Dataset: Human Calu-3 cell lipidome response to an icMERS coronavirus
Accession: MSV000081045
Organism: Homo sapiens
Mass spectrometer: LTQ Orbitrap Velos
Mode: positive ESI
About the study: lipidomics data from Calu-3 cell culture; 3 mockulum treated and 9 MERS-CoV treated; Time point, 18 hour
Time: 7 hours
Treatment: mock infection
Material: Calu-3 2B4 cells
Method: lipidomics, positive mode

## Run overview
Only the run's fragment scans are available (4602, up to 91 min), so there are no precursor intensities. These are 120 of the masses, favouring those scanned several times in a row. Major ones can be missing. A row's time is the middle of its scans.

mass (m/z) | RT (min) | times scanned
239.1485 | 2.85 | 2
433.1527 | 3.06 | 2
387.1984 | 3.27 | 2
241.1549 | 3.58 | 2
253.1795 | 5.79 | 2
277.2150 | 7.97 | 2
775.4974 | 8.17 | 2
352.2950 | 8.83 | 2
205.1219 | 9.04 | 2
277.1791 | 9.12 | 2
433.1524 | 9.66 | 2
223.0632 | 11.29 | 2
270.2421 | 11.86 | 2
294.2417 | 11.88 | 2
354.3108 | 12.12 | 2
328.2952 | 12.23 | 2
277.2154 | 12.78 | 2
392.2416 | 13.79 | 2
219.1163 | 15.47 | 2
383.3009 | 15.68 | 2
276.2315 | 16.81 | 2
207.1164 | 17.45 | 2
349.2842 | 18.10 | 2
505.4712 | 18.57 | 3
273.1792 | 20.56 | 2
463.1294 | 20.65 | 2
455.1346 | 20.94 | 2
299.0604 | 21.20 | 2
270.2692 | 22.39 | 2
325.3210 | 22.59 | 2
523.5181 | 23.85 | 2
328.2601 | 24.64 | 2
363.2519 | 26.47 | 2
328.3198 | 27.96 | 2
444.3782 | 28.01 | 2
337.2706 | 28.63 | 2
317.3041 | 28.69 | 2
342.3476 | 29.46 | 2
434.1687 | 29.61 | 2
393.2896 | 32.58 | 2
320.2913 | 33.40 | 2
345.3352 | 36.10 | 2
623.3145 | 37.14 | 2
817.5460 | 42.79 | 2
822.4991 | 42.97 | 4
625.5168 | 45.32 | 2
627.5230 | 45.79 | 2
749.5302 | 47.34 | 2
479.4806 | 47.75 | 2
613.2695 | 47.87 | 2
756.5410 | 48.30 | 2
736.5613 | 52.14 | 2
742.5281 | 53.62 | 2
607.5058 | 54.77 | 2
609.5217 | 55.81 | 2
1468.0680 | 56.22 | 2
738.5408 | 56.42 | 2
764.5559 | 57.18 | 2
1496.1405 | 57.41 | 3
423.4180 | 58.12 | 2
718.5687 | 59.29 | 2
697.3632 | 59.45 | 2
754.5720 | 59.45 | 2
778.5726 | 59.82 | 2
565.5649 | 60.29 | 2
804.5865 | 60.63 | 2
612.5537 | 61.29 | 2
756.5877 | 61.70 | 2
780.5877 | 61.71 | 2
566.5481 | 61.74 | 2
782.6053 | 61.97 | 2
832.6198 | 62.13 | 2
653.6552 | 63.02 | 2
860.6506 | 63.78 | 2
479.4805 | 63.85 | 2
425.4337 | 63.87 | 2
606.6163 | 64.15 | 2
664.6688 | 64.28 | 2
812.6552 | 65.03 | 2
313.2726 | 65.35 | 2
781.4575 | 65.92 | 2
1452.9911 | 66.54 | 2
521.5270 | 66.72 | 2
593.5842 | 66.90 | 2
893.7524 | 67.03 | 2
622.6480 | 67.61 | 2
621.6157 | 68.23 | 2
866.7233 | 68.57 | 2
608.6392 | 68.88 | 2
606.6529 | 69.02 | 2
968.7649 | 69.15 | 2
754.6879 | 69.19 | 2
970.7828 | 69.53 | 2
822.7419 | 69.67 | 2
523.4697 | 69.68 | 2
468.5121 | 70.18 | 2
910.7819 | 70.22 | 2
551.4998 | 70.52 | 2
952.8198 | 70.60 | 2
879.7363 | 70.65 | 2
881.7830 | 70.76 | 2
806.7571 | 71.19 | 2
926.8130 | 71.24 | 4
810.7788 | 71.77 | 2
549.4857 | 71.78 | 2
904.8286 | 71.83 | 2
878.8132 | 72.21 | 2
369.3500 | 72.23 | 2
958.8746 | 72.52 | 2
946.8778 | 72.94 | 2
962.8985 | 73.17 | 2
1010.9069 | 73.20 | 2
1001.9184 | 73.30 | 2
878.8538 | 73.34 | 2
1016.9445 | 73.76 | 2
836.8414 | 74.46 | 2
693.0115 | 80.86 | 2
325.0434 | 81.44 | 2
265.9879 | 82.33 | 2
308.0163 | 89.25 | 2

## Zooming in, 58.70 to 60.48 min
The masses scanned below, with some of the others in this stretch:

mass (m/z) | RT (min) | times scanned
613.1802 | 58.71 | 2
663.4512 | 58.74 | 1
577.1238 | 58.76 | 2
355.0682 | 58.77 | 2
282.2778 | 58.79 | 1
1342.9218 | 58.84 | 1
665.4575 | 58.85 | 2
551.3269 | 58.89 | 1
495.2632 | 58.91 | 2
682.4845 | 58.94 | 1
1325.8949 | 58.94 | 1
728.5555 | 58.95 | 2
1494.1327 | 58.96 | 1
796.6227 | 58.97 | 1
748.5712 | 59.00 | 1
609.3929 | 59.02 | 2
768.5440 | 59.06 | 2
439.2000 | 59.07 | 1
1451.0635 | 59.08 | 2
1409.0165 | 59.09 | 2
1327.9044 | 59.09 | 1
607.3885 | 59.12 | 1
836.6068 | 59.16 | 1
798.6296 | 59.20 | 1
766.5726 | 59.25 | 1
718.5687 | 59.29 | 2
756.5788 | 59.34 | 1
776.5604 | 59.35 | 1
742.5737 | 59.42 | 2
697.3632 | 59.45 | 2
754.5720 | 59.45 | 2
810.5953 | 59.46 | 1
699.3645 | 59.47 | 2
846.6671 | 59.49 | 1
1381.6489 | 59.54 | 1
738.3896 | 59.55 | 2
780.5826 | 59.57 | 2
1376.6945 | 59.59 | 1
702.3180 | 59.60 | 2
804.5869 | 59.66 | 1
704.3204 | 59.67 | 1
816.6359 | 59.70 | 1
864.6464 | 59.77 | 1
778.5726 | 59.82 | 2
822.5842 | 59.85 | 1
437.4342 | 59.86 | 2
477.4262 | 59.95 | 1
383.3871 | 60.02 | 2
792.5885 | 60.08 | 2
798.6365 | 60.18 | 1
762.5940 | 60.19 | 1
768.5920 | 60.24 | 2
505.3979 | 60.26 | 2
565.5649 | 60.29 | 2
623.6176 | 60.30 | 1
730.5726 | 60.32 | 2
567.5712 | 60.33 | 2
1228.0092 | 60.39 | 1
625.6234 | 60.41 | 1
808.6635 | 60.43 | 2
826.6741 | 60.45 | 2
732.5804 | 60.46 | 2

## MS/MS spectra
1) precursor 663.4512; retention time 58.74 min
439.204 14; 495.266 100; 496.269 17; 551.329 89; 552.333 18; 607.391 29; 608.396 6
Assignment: [M+H]+ of C42H63O4P, probably Tris(2,4-di-tert-butylphenyl)phosphate, CC(C)(C)c1ccc(OP(=O)(Oc2ccc(C(C)(C)C)cc2C(C)(C)C)Oc2ccc(C(C)(C)C)cc2C(C)(C)C)c(C(C)(C)C)c1. Likely class: Organic phosphoric acids and derivatives.
Peak formulas, by exact mass: 439.204: C26H32O4P+ | 495.266: C30H40O4P+ (C12H24 lost) | 551.329: C34H48O4P+ (C8H16 lost) | 607.391: C38H56O4P+ (C4H8 lost)
Chance of each structure for C42H63O4P [M+H]+: 0.83 Tris(2,4-di-tert-butylphenyl)phosphate, CC(C)(C)c1ccc(OP(=O)(Oc2ccc(C(C)(C)C)cc2C(C)(C)C)Oc2ccc(C(C)(C)C)cc2C(C)(C)C)c(C(C)(C)C)c1 | 0.17 none of these

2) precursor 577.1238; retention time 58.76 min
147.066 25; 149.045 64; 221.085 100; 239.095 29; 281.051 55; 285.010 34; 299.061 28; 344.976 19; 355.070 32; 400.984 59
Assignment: No confident match or formula.

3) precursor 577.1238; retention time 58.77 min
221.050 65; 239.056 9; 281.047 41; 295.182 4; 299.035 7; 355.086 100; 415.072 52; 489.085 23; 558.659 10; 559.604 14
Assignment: Likely siloxane background ion. A better scan would help confirm this.

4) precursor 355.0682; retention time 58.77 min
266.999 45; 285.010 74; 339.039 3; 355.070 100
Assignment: Likely siloxane background ion.

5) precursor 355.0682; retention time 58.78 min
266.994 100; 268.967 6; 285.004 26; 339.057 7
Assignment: Likely siloxane background ion. A better scan would help confirm this.

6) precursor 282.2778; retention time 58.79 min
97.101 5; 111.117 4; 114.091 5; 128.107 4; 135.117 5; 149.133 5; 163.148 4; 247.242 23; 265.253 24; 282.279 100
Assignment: Tentatively the lipid FA 18:1 amide (C18H35NO, [M+H]+).
Peak formulas, by exact mass: 97.101: C7H13+ (C11H23NO lost) | 111.117: C8H15+ (C10H21NO lost) | 114.091: C6H12NO+ (C12H24 lost) | 128.107: C7H14NO+ (C11H22 lost) | 135.117: C10H15+ | 149.133: C11H17+ | 247.242: C18H31+ (H2O + NH3 lost) | 265.253: C18H33O+ (NH3 lost) | 282.279: precursor

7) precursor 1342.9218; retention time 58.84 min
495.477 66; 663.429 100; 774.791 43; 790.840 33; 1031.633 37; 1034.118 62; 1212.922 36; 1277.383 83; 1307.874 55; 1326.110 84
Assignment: Best ion formula, uncertain: C84H130NO8P2+. This ion alone may not settle the call. Some main peaks are unassigned, so the spectrum may be mixed.

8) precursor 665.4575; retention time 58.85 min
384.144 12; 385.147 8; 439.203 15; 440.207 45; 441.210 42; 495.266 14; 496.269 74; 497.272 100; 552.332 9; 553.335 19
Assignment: Best ion formula, uncertain: C42H64O4P+. What was isolated is the M+2 isotope of that ion.

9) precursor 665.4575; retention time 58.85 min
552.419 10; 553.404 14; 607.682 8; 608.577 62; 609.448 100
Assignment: Best ion formula, uncertain: C42H64O4P+. What was isolated is the M+2 isotope of that ion.

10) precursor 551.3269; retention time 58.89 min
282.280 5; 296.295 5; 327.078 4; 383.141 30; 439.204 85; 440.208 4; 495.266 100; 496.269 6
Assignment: Tentatively bis(2,4-ditert-butylphenyl) phenyl phosphate, CC(C)(C)c1ccc(OP(=O)(Oc2ccccc2)Oc2ccc(C(C)(C)C)cc2C(C)(C)C)c(C(C)(C)C)c1 (C34H47O4P, [M+H]+). Likely class: Organic phosphoric acids and derivatives.
Peak formulas, by exact mass: 327.078: C18H16O4P+ | 383.141: C22H24O4P+ (C12H24 lost) | 439.204: C26H32O4P+ (C8H16 lost) | 495.266: C30H40O4P+ (C4H8 lost)
Chance of each structure for C34H47O4P [M+H]+: 0.54 bis(2,4-ditert-butylphenyl) phenyl phosphate, CC(C)(C)c1ccc(OP(=O)(Oc2ccccc2)Oc2ccc(C(C)(C)C)cc2C(C)(C)C)c(C(C)(C)C)c1 | 0.46 none of these

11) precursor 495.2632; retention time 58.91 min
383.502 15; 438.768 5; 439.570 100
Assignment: Ion formula C30H40O4P+; adduct and structure open. A better scan would help confirm this. Some main peaks are unassigned, so the spectrum may be mixed.

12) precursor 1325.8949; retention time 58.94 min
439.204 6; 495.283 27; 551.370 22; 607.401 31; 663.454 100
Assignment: Best ion formula, uncertain: C84H127O8P2+. This ion alone may not settle the call. Some main peaks are unassigned, so the spectrum may be mixed.

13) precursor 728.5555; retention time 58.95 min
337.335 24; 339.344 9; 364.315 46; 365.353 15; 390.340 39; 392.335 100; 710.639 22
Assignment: Best ion formula, uncertain: C41H79NO7P+. A better scan would help confirm this.

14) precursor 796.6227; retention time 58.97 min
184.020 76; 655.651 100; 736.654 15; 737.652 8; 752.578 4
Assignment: Best ion formula, uncertain: C46H87NO7P+. A better scan would help confirm this.

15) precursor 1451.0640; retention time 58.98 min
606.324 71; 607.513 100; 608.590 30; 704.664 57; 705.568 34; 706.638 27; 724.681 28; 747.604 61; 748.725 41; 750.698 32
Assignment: Best ion formula, uncertain: C79H154NO17P2+. Some main peaks are unassigned, so the spectrum may be mixed.

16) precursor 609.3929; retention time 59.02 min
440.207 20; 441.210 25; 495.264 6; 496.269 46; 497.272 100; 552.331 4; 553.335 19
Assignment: Best ion formula, uncertain: C38H56O4P+. What was isolated is the M+2 isotope of that ion.

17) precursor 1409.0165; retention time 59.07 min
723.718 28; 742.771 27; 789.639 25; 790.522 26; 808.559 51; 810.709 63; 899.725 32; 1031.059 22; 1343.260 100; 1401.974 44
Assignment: Best ion formula, uncertain: C76H148NO17P2+. Some main peaks are unassigned, so the spectrum may be mixed.

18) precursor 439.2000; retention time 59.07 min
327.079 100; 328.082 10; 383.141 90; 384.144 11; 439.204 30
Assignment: Best ion formula, uncertain: C26H32O4P+. Possibly formed in the source.
Peak formulas, by exact mass: 327.079: C18H16O4P+ (C8H16 lost) | 383.141: C22H24O4P+ (C4H8 lost) | 439.204: precursor

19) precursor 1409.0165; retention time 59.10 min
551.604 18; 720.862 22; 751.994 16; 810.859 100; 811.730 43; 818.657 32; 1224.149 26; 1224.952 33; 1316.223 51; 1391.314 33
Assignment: Best ion formula, uncertain: C76H148NO17P2+. Some main peaks are unassigned, so the spectrum may be mixed.

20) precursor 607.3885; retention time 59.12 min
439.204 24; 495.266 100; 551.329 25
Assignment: C38H56O4P+; most likely C38H55O4P as [M+H]+. No structure assigned. Likely class: Organic phosphoric acids and derivatives.
Peak formulas, by exact mass: 439.204: C26H32O4P+ (C12H24 lost) | 495.266: C30H40O4P+ (C8H16 lost) | 551.329: C34H48O4P+ (C4H8 lost)
Chance of each structure for C38H55O4P [M+H]+: 0.16 CC(C)(C)c1ccc(OP(=O)(Oc2ccc(C(C)(C)C)cc2C(C)(C)C)Oc2ccc(C(C)(C)C)cc2C(C)(C)C)cc1 (in silico) | 0.04 (2-tert-butylphenyl) bis(2,4-ditert-butylphenyl) phosphate, CC(C)(C)c1ccc(OP(=O)(Oc2ccccc2C(C)(C)C)Oc2ccc(C(C)(C)C)cc2C(C)(C)C)c(C(C)(C)C)c1 | 0.80 none of these

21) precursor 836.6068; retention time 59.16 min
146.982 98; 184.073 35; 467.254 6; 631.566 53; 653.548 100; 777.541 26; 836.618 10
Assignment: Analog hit: PC 34:1 | [M+Na]+ | delta +54.0470 | +C4H6. That gives C46H88NO8P ([M+Na]+). The scaffold is a hypothesis.
Peak formulas, by exact mass: 146.982: C2H5NaO4P+ | 467.254: C23H41NaO6P+ | 836.618: precursor

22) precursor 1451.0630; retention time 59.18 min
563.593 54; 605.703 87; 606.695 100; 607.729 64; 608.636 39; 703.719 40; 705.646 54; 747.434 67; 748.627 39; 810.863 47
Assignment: Best ion formula, uncertain: C79H154NO17P2+. Some main peaks are unassigned, so the spectrum may be mixed.

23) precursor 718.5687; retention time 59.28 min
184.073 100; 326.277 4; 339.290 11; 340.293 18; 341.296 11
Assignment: Level 3: PC O-32:1 | C40H80NO7P | [M+H]+. Only the total of carbons and double bonds is known.
Peak formulas, by exact mass: 184.073: C5H15NO4P+ | 339.290: C21H39O3+

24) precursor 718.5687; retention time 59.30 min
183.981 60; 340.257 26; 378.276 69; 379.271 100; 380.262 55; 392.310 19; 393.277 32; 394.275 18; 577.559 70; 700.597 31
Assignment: Best ion formula, uncertain: C40H81NO7P+. A better scan would help confirm this.
Peak formulas, by exact mass: 378.276: C19H41NO4P+ | 379.271: C22H37NO4+• | 393.277: C20H42O5P+

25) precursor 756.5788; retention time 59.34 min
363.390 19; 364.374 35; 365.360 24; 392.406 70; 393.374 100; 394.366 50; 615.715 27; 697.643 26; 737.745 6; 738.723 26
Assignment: Best ion formula, uncertain: C43H81NO7P+. What was isolated is the M+2 isotope of that ion.

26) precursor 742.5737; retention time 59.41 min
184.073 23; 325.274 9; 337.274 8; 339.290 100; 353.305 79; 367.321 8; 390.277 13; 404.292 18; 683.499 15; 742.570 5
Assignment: Best ion formula, uncertain: C42H81NO7P+.
Peak formulas, by exact mass: 184.073: C5H15NO4P+ | 325.274: C20H37O3+ | 337.274: C21H37O3+ | 339.290: C21H39O3+ | 353.305: C22H41O3+ | 367.321: C23H43O3+ | 390.277: C20H41NO4P+ | 404.292: C21H43NO4P+ | 683.499: C39H72O7P+ (C3H9N lost) | 742.570: precursor

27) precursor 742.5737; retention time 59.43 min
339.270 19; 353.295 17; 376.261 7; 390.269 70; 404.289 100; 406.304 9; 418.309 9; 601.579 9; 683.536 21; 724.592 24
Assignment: Ion formula C42H81NO7P+; adduct and structure open. A better scan would help confirm this.

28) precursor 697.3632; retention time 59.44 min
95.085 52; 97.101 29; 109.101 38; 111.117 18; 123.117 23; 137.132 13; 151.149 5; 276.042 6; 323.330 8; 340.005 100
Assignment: Small ions: 151.149 C11H19+, 137.132 C10H17+, 123.117 C9H15+, 111.117 C8H15+, 109.101 C8H13+, 97.101 C7H13+, 95.085 C7H11+.

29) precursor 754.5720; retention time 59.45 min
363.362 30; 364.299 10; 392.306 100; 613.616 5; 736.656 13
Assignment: Best ion formula, uncertain: C43H81NO7P+. A better scan would help confirm this.
Peak formulas, by exact mass: 363.362: C25H47O+

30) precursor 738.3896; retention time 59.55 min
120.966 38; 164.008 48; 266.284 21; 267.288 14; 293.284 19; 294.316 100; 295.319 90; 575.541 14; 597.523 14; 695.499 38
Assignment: Not annotated.

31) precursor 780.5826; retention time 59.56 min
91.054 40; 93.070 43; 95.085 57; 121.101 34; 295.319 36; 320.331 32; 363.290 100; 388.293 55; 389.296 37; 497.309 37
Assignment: Small ions: 121.101 C9H13+, 95.085 C7H11+, 93.070 C7H9+, 91.054 C7H7+.

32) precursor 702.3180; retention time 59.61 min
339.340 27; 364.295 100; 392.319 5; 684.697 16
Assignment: Formula candidates: C31H54NNaO13P+, score 0.28.

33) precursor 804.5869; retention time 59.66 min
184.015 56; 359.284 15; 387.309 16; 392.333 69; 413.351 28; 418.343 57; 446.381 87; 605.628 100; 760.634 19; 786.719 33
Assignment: Ion formula C47H83NO7P+; adduct and structure open. A better scan would help confirm this.

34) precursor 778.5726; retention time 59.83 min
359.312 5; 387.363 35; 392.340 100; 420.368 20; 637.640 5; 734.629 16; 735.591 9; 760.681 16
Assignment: Ion formula C45H81NO7P+; adduct and structure open. Likely class: Glycerophospholipids. A better scan would help confirm this.
Peak formulas, by exact mass: 387.363: C27H47O+

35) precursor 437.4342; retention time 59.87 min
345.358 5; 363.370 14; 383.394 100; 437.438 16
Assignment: Best ion formula, uncertain: C29H57O2+. This ion alone may not settle the call. Some main peaks are unassigned, so the spectrum may be mixed.

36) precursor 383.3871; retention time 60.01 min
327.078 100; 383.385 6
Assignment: C25H51O2+; most likely C25H50O2 as [M+H]+. No structure assigned. Some main peaks are unassigned, so the spectrum may be mixed.

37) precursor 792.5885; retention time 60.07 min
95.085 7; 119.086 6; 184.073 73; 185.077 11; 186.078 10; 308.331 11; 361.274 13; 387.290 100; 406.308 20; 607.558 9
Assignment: Best ion formula, uncertain: C46H83NO7P+.
Peak formulas, by exact mass: 95.085: C7H11+ | 119.086: C9H11+ | 184.073: C5H15NO4P+ | 308.331: C21H42N+ | 361.274: C23H37O3+ | 387.290: C25H39O3+ | 406.308: C21H45NO4P+

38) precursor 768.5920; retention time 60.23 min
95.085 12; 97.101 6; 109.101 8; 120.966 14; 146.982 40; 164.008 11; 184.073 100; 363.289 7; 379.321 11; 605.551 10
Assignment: Small ions: 109.101 C8H13+, 97.101 C7H13+, 95.085 C7H11+.

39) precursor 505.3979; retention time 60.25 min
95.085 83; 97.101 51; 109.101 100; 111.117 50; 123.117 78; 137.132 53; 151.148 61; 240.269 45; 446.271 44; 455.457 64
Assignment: Best ion formula, uncertain: C30H53N2O4+. A better scan would help confirm this.
Peak formulas, by exact mass: 95.085: C7H11+ | 97.101: C7H13+ | 109.101: C8H13+ | 111.117: C8H15+ | 123.117: C9H15+ | 137.132: C10H17+ | 151.148: C11H19+ | 240.269: C16H34N+

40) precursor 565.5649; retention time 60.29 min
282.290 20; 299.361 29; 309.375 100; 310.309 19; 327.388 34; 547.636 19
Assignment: Ion formula C36H73N2O2+; adduct and structure open. A better scan would help confirm this. Some main peaks are unassigned, so the spectrum may be mixed.

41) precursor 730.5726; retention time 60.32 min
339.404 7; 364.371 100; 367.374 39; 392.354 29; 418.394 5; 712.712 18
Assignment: Ion formula C41H81NO7P+; adduct and structure open. Likely class: Glycerophospholipids. A better scan would help confirm this.
Peak formulas, by exact mass: 392.354: C25H46NO2+

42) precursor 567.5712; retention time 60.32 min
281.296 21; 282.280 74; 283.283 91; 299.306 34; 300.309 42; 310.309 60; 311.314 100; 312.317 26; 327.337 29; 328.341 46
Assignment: Ion formula C36H73N2O2+; adduct and structure open. What was isolated is the M+2 isotope of that ion.

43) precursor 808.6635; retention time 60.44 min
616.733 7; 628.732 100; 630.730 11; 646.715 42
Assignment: Ion formula C48H90NO8+; adduct and structure open. A better scan would help confirm this. Some main peaks are unassigned, so the spectrum may be mixed.

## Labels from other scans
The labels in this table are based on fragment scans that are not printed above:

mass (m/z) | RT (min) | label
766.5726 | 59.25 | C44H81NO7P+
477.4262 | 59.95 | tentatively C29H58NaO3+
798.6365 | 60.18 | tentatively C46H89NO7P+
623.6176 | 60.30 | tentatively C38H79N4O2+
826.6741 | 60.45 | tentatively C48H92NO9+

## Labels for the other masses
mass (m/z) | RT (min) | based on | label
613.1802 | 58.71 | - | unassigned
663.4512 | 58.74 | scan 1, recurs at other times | likely Tris(2,4-di-tert-butylphenyl)phosphate, C42H63O4P [M+H]+, usually a lab contaminant (perhaps background, or a peak's tail)
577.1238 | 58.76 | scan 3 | probably a siloxane background ion
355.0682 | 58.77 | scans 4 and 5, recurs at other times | probably a siloxane background ion (perhaps background, or a peak's tail)
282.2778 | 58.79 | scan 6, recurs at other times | tentatively FA 18:1 amide, C18H35NO [M+H]+, usually a lab contaminant (perhaps background, or a peak's tail)
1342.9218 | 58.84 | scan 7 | tentatively C84H130NO8P2+ (the spectrum may be mixed)
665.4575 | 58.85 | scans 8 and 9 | perhaps an isotope peak of C42H64O4P+
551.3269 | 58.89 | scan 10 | tentatively bis(2,4-ditert-butylphenyl) phenyl phosphate, C34H47O4P [M+H]+, usually a lab contaminant
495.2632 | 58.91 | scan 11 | probably C30H40O4P+ (the spectrum may be mixed)
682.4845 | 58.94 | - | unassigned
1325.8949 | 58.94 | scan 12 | tentatively C84H127O8P2+ (the spectrum may be mixed)
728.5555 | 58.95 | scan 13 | tentatively C41H79NO7P+
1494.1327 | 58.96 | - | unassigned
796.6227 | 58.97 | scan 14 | tentatively C46H87NO7P+
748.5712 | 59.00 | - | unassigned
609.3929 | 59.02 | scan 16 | perhaps an isotope peak of C38H56O4P+
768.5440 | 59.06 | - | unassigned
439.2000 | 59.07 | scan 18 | tentatively C26H32O4P+
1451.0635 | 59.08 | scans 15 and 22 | tentatively C79H154NO17P2+ (the spectrum may be mixed)
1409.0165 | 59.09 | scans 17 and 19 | tentatively C76H148NO17P2+ (the spectrum may be mixed)
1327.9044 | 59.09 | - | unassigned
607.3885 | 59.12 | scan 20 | probably C38H55O4P [M+H]+
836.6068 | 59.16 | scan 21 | probably C46H88NO8P [M+Na]+
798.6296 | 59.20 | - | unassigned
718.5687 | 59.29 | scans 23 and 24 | PC O-32:1, C40H80NO7P [M+H]+
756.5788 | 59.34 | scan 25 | perhaps an isotope peak of C43H81NO7P+
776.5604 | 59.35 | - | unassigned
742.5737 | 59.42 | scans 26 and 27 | tentatively C42H81NO7P+
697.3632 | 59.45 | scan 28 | unassigned
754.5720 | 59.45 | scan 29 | tentatively C43H81NO7P+
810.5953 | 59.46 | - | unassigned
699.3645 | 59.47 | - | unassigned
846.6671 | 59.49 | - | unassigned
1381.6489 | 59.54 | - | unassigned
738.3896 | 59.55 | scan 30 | unassigned
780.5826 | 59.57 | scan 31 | unassigned
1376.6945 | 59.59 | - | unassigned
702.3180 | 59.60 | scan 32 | unassigned
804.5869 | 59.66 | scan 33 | probably C47H83NO7P+
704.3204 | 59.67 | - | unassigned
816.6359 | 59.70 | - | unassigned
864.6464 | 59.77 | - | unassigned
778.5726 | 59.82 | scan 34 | probably C45H81NO7P+
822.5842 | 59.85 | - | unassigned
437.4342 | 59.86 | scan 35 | tentatively C29H57O2+ (the spectrum may be mixed)
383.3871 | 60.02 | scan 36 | probably C25H50O2 [M+H]+ (the spectrum may be mixed)
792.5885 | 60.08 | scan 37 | tentatively C46H83NO7P+
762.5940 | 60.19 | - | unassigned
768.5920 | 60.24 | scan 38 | unassigned
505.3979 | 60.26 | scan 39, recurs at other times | tentatively C30H53N2O4+ (perhaps background, or a peak's tail)
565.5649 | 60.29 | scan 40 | probably C36H73N2O2+ (the spectrum may be mixed)
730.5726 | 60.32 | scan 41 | probably C41H81NO7P+
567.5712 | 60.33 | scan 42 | perhaps an isotope peak of C36H73N2O2+
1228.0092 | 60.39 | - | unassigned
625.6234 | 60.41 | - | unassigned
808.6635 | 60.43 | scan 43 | probably C48H90NO8+ (the spectrum may be mixed)
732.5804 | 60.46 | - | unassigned